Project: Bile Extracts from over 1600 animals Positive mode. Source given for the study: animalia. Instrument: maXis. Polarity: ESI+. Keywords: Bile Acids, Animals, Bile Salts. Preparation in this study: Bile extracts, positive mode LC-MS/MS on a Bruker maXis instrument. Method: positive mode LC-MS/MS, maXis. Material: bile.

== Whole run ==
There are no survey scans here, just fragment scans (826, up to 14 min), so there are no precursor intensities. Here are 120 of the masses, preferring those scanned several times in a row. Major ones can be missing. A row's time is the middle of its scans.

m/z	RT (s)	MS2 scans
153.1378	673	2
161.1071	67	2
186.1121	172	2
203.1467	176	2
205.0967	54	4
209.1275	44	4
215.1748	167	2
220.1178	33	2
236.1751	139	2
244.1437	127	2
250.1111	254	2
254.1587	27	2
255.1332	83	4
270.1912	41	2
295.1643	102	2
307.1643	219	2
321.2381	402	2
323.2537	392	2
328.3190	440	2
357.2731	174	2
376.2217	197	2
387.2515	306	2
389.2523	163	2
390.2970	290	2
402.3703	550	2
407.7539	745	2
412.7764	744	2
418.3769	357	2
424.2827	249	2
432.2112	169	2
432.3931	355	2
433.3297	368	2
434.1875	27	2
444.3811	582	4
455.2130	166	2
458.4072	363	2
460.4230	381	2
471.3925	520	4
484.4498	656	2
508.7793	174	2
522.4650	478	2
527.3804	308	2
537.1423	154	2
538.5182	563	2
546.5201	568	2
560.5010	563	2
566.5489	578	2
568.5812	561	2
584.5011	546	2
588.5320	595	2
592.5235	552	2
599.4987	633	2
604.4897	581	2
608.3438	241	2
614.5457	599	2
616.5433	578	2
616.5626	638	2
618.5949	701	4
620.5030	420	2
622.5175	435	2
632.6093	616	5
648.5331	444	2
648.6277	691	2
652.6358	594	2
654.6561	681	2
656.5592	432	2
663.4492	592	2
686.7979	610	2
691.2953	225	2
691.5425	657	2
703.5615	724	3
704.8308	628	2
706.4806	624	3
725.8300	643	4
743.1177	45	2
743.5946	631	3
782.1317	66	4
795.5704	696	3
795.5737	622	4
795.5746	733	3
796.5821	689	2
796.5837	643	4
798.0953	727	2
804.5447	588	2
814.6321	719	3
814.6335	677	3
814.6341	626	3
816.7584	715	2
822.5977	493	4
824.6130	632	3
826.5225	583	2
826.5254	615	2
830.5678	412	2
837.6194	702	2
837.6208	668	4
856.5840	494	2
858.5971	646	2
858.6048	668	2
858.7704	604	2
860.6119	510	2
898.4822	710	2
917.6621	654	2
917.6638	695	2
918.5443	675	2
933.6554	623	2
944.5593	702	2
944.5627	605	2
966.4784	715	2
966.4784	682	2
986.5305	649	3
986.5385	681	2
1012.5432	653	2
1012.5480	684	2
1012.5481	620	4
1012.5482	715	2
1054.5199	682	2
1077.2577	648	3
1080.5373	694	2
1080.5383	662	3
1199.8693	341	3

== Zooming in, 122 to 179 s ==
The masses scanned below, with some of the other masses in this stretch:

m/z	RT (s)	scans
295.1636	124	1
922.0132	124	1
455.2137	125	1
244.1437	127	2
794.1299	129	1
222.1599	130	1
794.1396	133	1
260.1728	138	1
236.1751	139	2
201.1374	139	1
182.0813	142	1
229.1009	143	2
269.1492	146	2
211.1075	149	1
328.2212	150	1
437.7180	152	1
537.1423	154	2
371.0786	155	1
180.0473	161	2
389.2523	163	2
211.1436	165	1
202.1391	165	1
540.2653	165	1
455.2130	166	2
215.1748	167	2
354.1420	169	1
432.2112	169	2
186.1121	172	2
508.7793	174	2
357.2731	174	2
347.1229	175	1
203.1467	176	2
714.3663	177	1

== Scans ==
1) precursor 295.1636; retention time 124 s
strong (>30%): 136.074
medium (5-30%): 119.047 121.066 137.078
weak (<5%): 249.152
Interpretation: Tentatively H-Tyr-Ile-OH, CCC(C)C(NC(=O)C(N)Cc1ccc(O)cc1)C(=O)O or a related isomer (C15H22N2O4, [M+H]+). Confidence 0.56. Class: Carboxylic acids and derivatives. This scan alone may not settle the call.
Assigned peaks:
m/z 121.066 C8H9O+
m/z 136.074 C8H10NO+
Chance of each structure for C15H22N2O4 [M+H]+:
H-Tyr-Ile-OH, CCC(C)C(NC(=O)C(N)Cc1ccc(O)cc1)C(=O)O 0.09
H-Tyr-Leu-OH, CC(C)CC(NC(=O)C(N)Cc1ccc(O)cc1)C(=O)O 0.06
other 0.85

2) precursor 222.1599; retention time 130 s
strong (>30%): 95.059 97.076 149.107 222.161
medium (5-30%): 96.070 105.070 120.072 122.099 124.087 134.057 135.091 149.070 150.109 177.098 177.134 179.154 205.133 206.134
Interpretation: Best ion formula, uncertain: C12H20N3O+. Confidence 0.56.
Assigned peaks:
m/z 95.059 C5H7N2+
m/z 97.076 C5H9N2+
m/z 105.070 C8H9+
m/z 124.087 C6H10N3+ (loss of C6H10O)
m/z 135.091 C8H11N2+ (loss of C4H9NO)
m/z 149.070 C8H9N2O+ (loss of C4H11N)
m/z 149.107 C9H13N2+ (loss of C3H7NO)
m/z 179.154 C11H19N2+ (loss of HNCO)
m/z 205.133 C12H17N2O+ (loss of NH3)
m/z 222.161 C12H20N3O+ precursor

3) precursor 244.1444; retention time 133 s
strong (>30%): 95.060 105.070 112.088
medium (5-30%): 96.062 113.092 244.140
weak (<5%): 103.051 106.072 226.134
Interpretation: Ion C14H18N3O+, likely [M+H]+ of C14H17N3O; structure open. Confidence 0.96.
Assigned peaks:
m/z 95.060 C5H7N2+
m/z 105.070 C8H9+
m/z 112.088 C5H10N3+

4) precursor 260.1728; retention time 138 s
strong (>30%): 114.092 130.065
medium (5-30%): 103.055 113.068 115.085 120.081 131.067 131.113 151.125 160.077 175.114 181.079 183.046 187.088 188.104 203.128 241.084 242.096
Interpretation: Fragments with one fitting formula: 120.081 C8H10N+, 115.085 C5H11N2O+, 114.092 C6H12NO+.

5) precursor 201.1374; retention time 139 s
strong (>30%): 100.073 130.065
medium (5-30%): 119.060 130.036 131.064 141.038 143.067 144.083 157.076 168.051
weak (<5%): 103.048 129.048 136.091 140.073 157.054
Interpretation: Best ion formula, uncertain: C13H17N2+. Confidence 0.56.
Assigned peaks:
m/z 119.060 C7H7N2+ (loss of C6H10)
m/z 130.065 C9H8N+ (loss of C4H9N)
m/z 157.076 C10H9N2+ (loss of C3H8)

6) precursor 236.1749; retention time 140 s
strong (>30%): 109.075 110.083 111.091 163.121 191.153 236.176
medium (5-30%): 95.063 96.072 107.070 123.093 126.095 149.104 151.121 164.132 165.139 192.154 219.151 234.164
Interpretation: Best ion formula, uncertain: C13H22N3O+. Confidence 0.56.
Assigned peaks:
m/z 109.075 C6H9N2+
m/z 111.091 C6H11N2+
m/z 123.093 C7H11N2+
m/z 163.121 C10H15N2+ (loss of C3H7NO)
m/z 165.139 C10H17N2+ (loss of C3H5NO)
m/z 191.153 C12H19N2+ (loss of CH3NO)
m/z 236.176 C13H22N3O+ precursor

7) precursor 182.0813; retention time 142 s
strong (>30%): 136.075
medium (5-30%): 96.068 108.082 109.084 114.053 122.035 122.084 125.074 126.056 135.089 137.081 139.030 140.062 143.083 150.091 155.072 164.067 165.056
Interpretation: Ion C9H12NO3+, likely [M+H]+ of C9H11NO3; structure open. Confidence 0.93.
Assigned peaks:
m/z 108.082 C7H10N+ (loss of C2H2O3)
m/z 126.056 C6H8NO2+ (loss of C3H4O)
m/z 136.075 C8H10NO+ (loss of CH2O2)

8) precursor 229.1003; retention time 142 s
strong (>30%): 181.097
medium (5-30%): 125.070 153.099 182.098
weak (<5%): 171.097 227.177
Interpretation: Best ion formula, uncertain: C10H17N2O2S+. The call may need more than this one scan. Confidence 0.53.
Assigned peaks:
m/z 125.070 C6H9N2O+
m/z 181.097 C9H13N2O2+ (loss of CH4S)
Chance of each structure for C10H16N2O2S [M+H]+:
cyclo(methionylpropyl), CSCCC1NC(=O)C2CCCN2C1=O 0.16
other 0.84

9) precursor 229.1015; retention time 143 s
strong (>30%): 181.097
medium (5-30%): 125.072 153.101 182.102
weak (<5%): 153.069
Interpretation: Tentatively cyclo(methionylpropyl), CSCCC1NC(=O)C2CCCN2C1=O or a related isomer (C10H16N2O2S, [M+H]+). Confidence 0.58.
Assigned peaks:
m/z 125.072 C6H9N2O+
m/z 153.101 C8H13N2O+ (loss of C2H4OS)
m/z 181.097 C9H13N2O2+ (loss of CH4S)

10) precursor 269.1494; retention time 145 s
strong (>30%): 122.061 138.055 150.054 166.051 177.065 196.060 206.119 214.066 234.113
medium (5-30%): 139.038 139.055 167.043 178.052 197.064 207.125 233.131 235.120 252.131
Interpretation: Candidate ion formulas, none certain: C13H21N2O4+, score 0.76. The first would be C13H20N2O4 as [M+H]+. Under C13H21N2O4+: fragments: 234.113 C13H16NO3+, 206.119 C12H16NO2+, 196.060 C9H10NO4+, 167.043 C7H7N2O3+, 166.051 C8H8NO3+, 150.054 C8H8NO2+, 139.055 C11H7+, 139.038 C7H7O3+, 138.055 C7H8NO2+, 122.061 C7H8NO+. Losses from the precursor: H2O + NH3 to 234.113.

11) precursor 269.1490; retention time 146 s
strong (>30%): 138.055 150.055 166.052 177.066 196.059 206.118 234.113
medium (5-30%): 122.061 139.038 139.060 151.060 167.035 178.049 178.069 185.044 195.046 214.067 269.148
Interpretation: Candidate ion formulas, none certain: C13H21N2O4+, score 0.82. The first would be C13H20N2O4 as [M+H]+. Under C13H21N2O4+: fragments: 234.113 C13H16NO3+, 206.118 C12H16NO2+, 196.059 C9H10NO4+, 167.035 C8H7O4+, 150.055 C8H8NO2+, 139.038 C7H7O3+, 138.055 C7H8NO2+, 122.061 C7H8NO+. Losses from the precursor: H2O + NH3 to 234.113.

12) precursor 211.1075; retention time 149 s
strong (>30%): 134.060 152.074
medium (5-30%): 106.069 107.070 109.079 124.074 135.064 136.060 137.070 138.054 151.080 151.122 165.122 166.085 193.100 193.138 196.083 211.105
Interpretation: Best ion formula, uncertain: C10H15N2O3+. Confidence 0.54.
Assigned peaks:
m/z 107.070 C4H11O3+
m/z 124.074 C7H10NO+ (loss of C3H5NO2)
m/z 134.060 C8H8NO+ (loss of C2H7NO2)
m/z 137.070 C7H9N2O+ (loss of C3H6O2)
m/z 138.054 C7H8NO2+ (loss of C3H7NO)
m/z 166.085 C9H12NO2+ (loss of CH3NO)
m/z 211.105 C10H15N2O3+ precursor

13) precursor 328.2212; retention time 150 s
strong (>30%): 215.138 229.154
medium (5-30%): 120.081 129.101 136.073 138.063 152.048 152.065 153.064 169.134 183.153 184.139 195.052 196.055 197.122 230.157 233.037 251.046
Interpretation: Ion C16H30N3O4+, likely [M+H]+ of C16H29N3O4; structure open. This scan alone may not settle the call. Confidence 0.90.
Assigned peaks:
m/z 120.081 C8H10N+
m/z 129.101 C6H13N2O+
m/z 152.048 C11H6N+
m/z 152.065 C3H10N3O4+
m/z 153.064 C7H9N2O2+
m/z 169.134 C9H17N2O+
m/z 215.138 C10H19N2O3+
m/z 229.154 C11H21N2O3+ (loss of C5H9NO)
Chance of each structure for C16H29N3O4 [M+H]+:
Diprotin B, CC(C)CC(NC(=O)C1CCCN1C(=O)C(N)C(C)C)C(=O)O 0.40
CCC(C)C(NC(=O)C1CCCN1C(=O)C(N)C(C)C)C(=O)O 0.25
other 0.35

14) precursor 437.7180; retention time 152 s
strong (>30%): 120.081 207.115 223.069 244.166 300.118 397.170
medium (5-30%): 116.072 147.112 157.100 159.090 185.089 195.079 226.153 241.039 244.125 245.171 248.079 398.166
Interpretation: Fragments with one fitting formula: 147.112 C6H15N2O2+, 120.081 C8H10N+.

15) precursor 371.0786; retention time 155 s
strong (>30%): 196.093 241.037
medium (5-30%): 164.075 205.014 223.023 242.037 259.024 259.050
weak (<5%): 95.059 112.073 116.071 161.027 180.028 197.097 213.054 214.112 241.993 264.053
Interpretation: Candidate ion formulas, none certain: C17H15N4O4S+, score 0.12.

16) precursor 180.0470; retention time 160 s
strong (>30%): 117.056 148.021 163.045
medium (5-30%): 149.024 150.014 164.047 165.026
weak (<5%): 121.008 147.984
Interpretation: Ion C9H10NOS+, likely [M+H]+ of C9H9NOS; structure open. Confidence 0.97.
Assigned peaks:
m/z 148.021 C8H6NS+ (loss of CH4O)
Chance of each structure for C9H9NOS [M+H]+:
3-methylsulfinyl-1H-indole, CS(=O)c1c[nH]c2ccccc12 0.16
other 0.84

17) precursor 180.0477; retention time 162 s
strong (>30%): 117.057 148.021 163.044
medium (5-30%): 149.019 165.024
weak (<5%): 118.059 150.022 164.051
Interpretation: Ion C9H10NOS+, likely [M+H]+ of C9H9NOS; structure open. Confidence 0.98.
Assigned peaks:
m/z 148.021 C8H6NS+ (loss of CH4O)
Chance of each structure for C9H9NOS [M+H]+:
3-methylsulfinyl-1H-indole, CS(=O)c1c[nH]c2ccccc12 0.16
other 0.84

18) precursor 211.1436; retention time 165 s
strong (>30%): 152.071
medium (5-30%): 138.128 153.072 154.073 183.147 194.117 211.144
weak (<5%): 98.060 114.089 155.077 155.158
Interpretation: Ion C11H19N2O2+, likely [M+H]+ of C11H18N2O2; structure open. Confidence 0.74.
Assigned peaks:
m/z 138.128 C9H16N+ (loss of C2H3NO2)
m/z 152.071 C8H10NO2+ (loss of C3H9N)
m/z 183.147 C10H19N2O+ (loss of CO)
m/z 194.117 C11H16NO2+ (loss of NH3)
m/z 211.144 C11H19N2O2+ precursor

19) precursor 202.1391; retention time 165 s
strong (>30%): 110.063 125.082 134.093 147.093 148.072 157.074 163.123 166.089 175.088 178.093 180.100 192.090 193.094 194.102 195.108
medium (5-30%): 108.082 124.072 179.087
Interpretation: Unassigned.

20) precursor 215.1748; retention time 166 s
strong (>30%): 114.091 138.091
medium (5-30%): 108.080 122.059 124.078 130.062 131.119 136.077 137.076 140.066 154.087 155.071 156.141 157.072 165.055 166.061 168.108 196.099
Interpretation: Candidate ion formulas, none certain: C11H23N2O2+, score 0.11. Fragments with one fitting formula: 131.119 C6H15N2O+.

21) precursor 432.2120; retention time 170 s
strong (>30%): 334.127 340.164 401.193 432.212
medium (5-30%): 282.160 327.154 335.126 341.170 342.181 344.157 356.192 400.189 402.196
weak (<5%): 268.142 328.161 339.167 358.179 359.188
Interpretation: Candidate ion formulas, none certain: C22H30N3O6+, score 0.22. Losses from the precursor: CH4O to 400.189.

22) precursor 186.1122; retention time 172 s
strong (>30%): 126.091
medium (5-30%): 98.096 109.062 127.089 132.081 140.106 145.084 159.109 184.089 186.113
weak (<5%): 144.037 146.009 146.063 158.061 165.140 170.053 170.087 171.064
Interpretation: Ion C9H16NO3+, likely [M+H]+ of C9H15NO3; structure open. Confidence 0.96.
Assigned peaks:
m/z 98.096 C6H12N+ (loss of C3H4O3)
m/z 126.091 C7H12NO+ (loss of C2H4O2)
m/z 132.081 C9H10N+ (loss of 3 H2O)
m/z 140.106 C8H14NO+ (loss of CH2O2)
m/z 145.084 C7H13O3+ (loss of C2H3N)
m/z 186.113 C9H16NO3+ precursor

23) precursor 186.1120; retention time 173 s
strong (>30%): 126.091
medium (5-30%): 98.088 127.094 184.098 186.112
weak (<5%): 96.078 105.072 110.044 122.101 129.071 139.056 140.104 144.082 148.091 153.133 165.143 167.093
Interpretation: Ion C9H16NO3+, likely [M+H]+ of C9H15NO3; structure open. Confidence 0.85.
Assigned peaks:
m/z 126.091 C7H12NO+ (loss of C2H4O2)
m/z 186.112 C9H16NO3+ precursor

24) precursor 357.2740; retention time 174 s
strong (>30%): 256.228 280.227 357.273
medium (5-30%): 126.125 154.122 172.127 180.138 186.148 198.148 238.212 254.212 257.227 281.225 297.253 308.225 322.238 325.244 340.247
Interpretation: C19H37N2O4+ fits the precursor's mass; [M+H]+ of C19H36N2O4. Structure not assigned.
Assigned peaks:
m/z 154.122 C9H16NO+
m/z 180.138 C11H18NO+
m/z 186.148 C10H20NO2+
m/z 198.148 C11H20NO2+
m/z 254.212 C15H28NO2+
m/z 256.228 C15H30NO2+
m/z 280.227 C17H30NO2+ (loss of C2H7NO2)
m/z 297.253 C17H33N2O2+ (loss of C2H4O2)
m/z 322.238 C19H32NO3+ (loss of H2O + NH3)
m/z 340.247 C19H34NO4+ (loss of NH3)
m/z 357.273 C19H37N2O4+ precursor

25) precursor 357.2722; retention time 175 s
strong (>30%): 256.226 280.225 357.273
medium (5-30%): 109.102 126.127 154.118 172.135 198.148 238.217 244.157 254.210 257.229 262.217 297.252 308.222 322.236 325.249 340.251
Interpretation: Candidate ion formulas, none certain: C19H37N2O4+, score 0.40. Losses from the precursor: H2O + NH3 to 322.236, C2H4O2 to 297.252. Fragments with one fitting formula: 126.127 C8H16N+, 109.102 C8H13+.

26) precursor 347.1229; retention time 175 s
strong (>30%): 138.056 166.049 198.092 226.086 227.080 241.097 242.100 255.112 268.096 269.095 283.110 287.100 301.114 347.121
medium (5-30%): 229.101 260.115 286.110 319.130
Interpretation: Best ion formula, uncertain: C17H19N2O6+. Confidence 0.73.
Assigned peaks:
m/z 138.056 C7H8NO2+
m/z 166.049 C8H8NO3+
m/z 198.092 C13H12NO+
m/z 226.086 C14H12NO2+
m/z 227.080 C13H11N2O2+
m/z 241.097 C14H13N2O2+
m/z 242.100 C11H16NO5+
m/z 255.112 C15H15N2O2+ (loss of C2H4O4)
m/z 268.096 C16H14NO3+ (loss of CH5NO3)
m/z 283.110 C16H15N2O3+ (loss of CH2O2 + H2O)
m/z 286.110 C16H16NO4+ (loss of CH3NO2)
m/z 287.100 C15H15N2O4+ (loss of C2H4O2)
m/z 319.130 C16H19N2O5+ (loss of CO)
m/z 347.121 C17H19N2O6+ precursor

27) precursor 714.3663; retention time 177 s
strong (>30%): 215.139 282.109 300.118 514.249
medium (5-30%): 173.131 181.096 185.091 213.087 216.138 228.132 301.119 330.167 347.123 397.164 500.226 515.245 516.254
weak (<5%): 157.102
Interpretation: Unassigned.

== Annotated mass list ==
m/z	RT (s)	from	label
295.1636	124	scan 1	tentatively H-Tyr-Ile-OH or an isomer, C15H22N2O4 [M+H]+
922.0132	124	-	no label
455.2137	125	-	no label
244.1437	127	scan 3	probably C14H17N3O [M+H]+
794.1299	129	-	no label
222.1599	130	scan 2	tentatively C12H20N3O+
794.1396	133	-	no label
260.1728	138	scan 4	no label
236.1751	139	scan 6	tentatively C13H22N3O+
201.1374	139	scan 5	tentatively C13H17N2+
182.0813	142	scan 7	probably C9H11NO3 [M+H]+
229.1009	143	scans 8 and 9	tentatively cyclo(methionylpropyl) or an isomer, C10H16N2O2S [M+H]+
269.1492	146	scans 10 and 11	no label
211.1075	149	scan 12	tentatively C10H15N2O3+
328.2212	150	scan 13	probably C16H29N3O4 [M+H]+
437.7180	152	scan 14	no label
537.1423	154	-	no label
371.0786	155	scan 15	no label
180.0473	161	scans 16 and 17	probably C9H9NOS [M+H]+
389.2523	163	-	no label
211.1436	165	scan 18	probably C11H18N2O2 [M+H]+
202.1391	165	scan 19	no label
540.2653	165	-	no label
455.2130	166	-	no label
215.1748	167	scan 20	no label
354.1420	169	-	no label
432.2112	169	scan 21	no label
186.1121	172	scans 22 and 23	probably C9H15NO3 [M+H]+
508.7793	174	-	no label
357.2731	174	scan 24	probably C19H36N2O4 [M+H]+
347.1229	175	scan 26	tentatively C17H19N2O6+
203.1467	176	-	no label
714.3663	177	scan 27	no label